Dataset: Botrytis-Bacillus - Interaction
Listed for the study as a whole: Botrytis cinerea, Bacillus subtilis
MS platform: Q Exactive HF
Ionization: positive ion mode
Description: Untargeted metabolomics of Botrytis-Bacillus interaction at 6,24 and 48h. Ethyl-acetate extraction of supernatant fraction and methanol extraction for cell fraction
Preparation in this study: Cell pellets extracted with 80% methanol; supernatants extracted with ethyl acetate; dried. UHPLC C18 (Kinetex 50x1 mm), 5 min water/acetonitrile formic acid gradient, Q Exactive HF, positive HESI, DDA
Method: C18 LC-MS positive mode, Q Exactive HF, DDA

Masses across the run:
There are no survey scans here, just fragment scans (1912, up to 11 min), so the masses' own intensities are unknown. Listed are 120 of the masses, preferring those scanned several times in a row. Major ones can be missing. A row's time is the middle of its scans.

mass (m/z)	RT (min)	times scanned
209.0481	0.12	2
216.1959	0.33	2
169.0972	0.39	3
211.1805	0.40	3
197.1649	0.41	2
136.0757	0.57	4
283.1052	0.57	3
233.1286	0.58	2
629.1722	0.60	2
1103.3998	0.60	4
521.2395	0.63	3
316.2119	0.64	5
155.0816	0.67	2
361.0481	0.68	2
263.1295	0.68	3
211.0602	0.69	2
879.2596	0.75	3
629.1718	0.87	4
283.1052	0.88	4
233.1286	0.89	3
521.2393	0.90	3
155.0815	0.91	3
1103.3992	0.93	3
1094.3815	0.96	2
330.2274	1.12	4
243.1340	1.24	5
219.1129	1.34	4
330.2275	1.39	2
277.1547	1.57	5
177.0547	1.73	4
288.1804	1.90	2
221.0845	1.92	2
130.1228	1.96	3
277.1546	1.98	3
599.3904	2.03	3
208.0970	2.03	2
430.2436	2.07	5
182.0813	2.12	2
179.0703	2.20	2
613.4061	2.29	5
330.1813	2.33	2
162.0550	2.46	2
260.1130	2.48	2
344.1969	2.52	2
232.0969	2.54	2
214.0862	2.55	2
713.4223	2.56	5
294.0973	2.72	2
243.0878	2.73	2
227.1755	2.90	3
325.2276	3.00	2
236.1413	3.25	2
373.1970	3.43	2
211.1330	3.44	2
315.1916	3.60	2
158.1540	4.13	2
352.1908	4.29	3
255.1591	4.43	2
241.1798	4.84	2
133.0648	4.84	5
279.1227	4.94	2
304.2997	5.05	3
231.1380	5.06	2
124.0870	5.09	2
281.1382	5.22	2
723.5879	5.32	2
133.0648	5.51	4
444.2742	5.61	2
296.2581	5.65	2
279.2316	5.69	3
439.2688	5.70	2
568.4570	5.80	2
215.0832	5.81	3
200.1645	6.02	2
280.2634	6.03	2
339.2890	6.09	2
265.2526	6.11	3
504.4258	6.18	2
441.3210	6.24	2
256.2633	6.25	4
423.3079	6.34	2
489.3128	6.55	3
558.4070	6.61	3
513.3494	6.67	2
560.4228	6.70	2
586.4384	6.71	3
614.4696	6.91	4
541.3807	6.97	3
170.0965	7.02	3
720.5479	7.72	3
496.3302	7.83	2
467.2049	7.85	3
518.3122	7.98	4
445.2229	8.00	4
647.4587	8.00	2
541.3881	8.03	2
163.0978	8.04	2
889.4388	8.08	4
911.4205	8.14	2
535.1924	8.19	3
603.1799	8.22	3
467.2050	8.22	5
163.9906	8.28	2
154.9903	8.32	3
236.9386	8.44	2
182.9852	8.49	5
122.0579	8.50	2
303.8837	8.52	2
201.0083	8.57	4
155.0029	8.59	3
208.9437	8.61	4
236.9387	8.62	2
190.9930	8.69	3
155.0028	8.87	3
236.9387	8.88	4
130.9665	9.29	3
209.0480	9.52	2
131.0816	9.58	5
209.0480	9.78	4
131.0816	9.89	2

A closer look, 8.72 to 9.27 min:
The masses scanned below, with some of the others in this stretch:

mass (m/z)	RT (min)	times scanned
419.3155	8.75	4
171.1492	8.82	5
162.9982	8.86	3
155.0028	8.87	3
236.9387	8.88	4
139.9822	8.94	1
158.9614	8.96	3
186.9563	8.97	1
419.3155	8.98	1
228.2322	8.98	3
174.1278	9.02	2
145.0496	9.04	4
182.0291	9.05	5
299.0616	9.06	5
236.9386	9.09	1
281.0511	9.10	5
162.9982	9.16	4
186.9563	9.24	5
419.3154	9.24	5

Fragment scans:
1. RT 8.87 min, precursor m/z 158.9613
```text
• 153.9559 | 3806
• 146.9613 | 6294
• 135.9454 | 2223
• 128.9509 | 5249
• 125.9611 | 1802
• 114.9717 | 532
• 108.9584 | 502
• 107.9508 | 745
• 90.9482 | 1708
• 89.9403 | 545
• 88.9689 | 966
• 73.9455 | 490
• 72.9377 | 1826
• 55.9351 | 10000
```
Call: Reads as salt cluster ion. Confidence 0.80.

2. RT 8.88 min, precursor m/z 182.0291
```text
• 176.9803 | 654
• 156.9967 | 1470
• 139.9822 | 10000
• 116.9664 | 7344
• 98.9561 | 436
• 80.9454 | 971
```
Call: Reads as inorganic or metal-containing ion. Confidence 0.80.

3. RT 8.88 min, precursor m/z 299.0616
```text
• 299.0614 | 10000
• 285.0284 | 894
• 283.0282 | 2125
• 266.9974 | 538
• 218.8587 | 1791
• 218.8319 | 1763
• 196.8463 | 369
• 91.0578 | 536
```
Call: Ion formula probably C12H16N2O3PS+. A better scan would help confirm this.

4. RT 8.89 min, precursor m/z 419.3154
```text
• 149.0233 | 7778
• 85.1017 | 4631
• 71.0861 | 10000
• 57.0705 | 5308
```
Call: Fragments: 149.0233 C8H5O3+, 85.1017 C6H13+, 71.0861 C5H11+, 57.0705 C4H9+. Likely formula C26H42O4 ([M+H]+, ion C26H43O4+). Confidence 0.98. Likely class: Benzene and substituted derivatives.

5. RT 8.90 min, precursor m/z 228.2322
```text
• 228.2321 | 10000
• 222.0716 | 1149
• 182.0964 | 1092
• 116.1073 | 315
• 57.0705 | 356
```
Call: Ion formula probably C14H30NO+. A better scan would help confirm this.

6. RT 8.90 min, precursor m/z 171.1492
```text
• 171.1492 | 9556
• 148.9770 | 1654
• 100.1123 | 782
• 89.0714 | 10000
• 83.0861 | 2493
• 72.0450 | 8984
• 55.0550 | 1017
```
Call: Likely formula C9H18N2O ([M+H]+, ion C9H19N2O+). Confidence 0.90.
Ranked candidates for C9H18N2O [M+H]+: 3-Cyclohexyl-1,1-dimethylurea, CN(C)C(=O)NC1CCCCC1, p=0.28; other, p=0.72

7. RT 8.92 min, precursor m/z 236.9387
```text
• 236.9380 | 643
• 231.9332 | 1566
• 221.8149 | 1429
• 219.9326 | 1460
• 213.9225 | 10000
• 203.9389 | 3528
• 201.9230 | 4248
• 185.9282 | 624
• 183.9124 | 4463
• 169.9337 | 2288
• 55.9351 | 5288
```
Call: Reads as inorganic or metal-containing ion. Confidence 0.80.

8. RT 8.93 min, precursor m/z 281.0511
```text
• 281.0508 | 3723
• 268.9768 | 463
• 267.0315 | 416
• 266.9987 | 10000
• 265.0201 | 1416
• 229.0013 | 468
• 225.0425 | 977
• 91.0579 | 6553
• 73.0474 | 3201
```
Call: Reads as siloxane background ion. Confidence 0.95.

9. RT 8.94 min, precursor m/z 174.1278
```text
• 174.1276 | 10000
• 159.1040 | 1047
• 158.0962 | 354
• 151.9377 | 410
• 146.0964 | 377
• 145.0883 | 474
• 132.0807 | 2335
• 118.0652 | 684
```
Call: Mass differences fit C2H4 to 146.0964, C3H6 to 132.0807, C4H8 to 118.0652. Fragments: 158.0962 C11H12N+, 146.0964 C10H12N+, 132.0807 C9H10N+, 118.0652 C8H8N+. [M+H]+ of C12H15N; probably 2,2,4-Trimethyl-1,2-dihydroquinoline, CC1=CC(C)(C)Nc2ccccc21 or a near isomer. Confidence 0.85. Likely class: Quinolines and derivatives.
Ranked candidates for C12H15N [M+H]+: 2,2,4-Trimethyl-1,2-dihydroquinoline, CC1=CC(C)(C)Nc2ccccc21, p=0.45; other, p=0.55

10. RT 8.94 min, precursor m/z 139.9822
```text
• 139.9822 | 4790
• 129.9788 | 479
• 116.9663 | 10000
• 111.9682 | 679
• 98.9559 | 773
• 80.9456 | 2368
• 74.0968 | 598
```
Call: Reads as inorganic or metal-containing ion. Confidence 0.80.

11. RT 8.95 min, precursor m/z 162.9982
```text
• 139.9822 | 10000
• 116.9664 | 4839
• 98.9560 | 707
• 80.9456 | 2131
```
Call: Reads as inorganic or metal-containing ion. Confidence 0.80.

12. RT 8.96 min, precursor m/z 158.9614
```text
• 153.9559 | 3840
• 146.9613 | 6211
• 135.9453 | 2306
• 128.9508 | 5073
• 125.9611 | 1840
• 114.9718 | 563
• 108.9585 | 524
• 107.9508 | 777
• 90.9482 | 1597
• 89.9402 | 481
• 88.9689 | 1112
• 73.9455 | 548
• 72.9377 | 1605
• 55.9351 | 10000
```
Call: Reads as salt cluster ion. Confidence 0.80.

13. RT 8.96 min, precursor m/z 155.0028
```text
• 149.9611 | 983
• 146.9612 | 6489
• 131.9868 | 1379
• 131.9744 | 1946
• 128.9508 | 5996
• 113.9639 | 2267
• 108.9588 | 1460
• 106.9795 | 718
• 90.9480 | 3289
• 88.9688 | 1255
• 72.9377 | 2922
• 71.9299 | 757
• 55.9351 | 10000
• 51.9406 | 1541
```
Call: Reads as inorganic or metal-containing ion. Confidence 0.80.

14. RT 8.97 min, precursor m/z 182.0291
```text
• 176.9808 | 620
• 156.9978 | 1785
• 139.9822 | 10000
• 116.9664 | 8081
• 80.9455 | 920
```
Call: Reads as inorganic or metal-containing ion. Confidence 0.80.

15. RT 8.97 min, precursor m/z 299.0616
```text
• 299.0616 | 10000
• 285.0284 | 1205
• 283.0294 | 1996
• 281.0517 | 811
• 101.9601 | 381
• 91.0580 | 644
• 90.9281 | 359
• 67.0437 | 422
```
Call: Reads as metal adduct ion. Confidence 0.52.

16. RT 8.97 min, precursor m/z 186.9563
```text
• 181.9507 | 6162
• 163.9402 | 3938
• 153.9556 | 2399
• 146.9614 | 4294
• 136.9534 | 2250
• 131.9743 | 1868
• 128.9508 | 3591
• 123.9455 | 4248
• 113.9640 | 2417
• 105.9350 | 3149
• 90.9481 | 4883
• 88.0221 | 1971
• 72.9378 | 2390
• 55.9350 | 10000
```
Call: Reads as inorganic or metal-containing ion. Confidence 0.80.

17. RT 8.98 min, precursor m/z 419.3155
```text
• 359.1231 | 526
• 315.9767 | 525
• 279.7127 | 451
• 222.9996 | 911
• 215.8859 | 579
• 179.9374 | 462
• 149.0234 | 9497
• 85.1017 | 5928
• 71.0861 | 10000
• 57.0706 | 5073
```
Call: Likely formula C26H42O4 ([M+H]+, ion C26H43O4+). Confidence 0.97. Likely class: Benzene and substituted derivatives.

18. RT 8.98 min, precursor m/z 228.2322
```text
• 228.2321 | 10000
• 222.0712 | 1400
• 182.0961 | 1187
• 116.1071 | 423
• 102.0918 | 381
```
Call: Composition C14H30NO+; not identified further. A better scan would help confirm this.

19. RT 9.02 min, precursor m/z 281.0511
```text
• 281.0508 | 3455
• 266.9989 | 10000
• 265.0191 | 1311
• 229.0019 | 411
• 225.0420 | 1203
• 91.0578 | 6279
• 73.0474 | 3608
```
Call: Reads as siloxane background ion. Confidence 0.95.

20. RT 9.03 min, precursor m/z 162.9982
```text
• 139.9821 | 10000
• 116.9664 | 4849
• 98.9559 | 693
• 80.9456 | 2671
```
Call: Reads as inorganic or metal-containing ion. Confidence 0.80.

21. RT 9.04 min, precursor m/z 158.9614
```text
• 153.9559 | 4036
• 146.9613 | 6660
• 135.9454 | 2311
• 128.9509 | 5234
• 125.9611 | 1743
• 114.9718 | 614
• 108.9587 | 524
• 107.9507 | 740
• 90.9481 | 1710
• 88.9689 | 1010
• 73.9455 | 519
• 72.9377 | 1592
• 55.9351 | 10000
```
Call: Reads as salt cluster ion. Confidence 0.80.

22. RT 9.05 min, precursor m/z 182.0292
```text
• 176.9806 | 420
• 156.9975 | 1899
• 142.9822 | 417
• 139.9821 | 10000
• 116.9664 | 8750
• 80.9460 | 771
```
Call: Reads as inorganic or metal-containing ion. Confidence 0.80.

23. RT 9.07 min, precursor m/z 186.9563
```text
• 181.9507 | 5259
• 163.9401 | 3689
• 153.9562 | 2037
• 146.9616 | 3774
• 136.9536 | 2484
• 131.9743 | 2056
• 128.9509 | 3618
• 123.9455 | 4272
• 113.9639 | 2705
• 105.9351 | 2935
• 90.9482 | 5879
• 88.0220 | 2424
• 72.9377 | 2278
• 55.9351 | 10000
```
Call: Reads as inorganic or metal-containing ion. Confidence 0.80.

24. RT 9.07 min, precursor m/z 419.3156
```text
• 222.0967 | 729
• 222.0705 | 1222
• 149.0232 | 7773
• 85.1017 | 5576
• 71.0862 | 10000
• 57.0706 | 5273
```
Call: Likely formula C26H42O4 ([M+H]+, ion C26H43O4+). Confidence 0.97. Likely class: Benzene and substituted derivatives.

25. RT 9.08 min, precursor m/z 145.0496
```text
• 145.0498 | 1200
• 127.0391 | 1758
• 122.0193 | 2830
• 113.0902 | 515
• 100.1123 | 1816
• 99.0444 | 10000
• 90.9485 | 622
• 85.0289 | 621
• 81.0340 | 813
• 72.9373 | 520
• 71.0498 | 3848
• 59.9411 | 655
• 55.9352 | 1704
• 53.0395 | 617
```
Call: Mass differences fit H2O to 127.0391, CH2O2 to 99.0444, C2H2O3 to 71.0498. Composition C6H9O4+; not identified further. A better scan would help confirm this. Confidence 0.98.

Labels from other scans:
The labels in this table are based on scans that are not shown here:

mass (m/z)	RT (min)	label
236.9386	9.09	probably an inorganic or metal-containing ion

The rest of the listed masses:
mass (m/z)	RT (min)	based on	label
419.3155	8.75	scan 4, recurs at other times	probably C26H42O4 [M+H]+ (perhaps background, or a peak's tail)
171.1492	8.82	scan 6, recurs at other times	probably C9H18N2O [M+H]+ (perhaps background, or a peak's tail)
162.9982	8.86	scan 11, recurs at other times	probably an inorganic or metal-containing ion (perhaps background, or a peak's tail)
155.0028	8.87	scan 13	probably an inorganic or metal-containing ion
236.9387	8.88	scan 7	probably an inorganic or metal-containing ion
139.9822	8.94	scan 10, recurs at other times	probably an inorganic or metal-containing ion (perhaps background, or a peak's tail)
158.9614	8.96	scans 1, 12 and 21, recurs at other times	probably a salt cluster ion (perhaps background, or a peak's tail)
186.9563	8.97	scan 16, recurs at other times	probably an inorganic or metal-containing ion (perhaps background, or a peak's tail)
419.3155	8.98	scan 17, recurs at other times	probably C26H42O4 [M+H]+ (perhaps background, or a peak's tail)
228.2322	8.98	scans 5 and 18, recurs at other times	tentatively C14H30NO+ (perhaps background, or a peak's tail)
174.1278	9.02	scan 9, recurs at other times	likely 2,2,4-Trimethyl-1,2-dihydroquinoline or an isomer, C12H15N [M+H]+, usually a lab contaminant (perhaps background, or a peak's tail)
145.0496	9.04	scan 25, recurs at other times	probably C6H9O4+ (perhaps background, or a peak's tail)
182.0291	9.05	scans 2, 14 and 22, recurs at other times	probably an inorganic or metal-containing ion (perhaps background, or a peak's tail)
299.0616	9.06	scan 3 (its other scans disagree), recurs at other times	tentatively C12H16N2O3PS+ (perhaps background, or a peak's tail)
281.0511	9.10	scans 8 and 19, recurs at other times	probably a siloxane background ion (perhaps background, or a peak's tail)
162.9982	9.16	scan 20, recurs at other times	probably an inorganic or metal-containing ion (perhaps background, or a peak's tail)
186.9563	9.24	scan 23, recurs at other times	probably an inorganic or metal-containing ion (perhaps background, or a peak's tail)
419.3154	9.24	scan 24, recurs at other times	probably C26H42O4 [M+H]+ (perhaps background, or a peak's tail)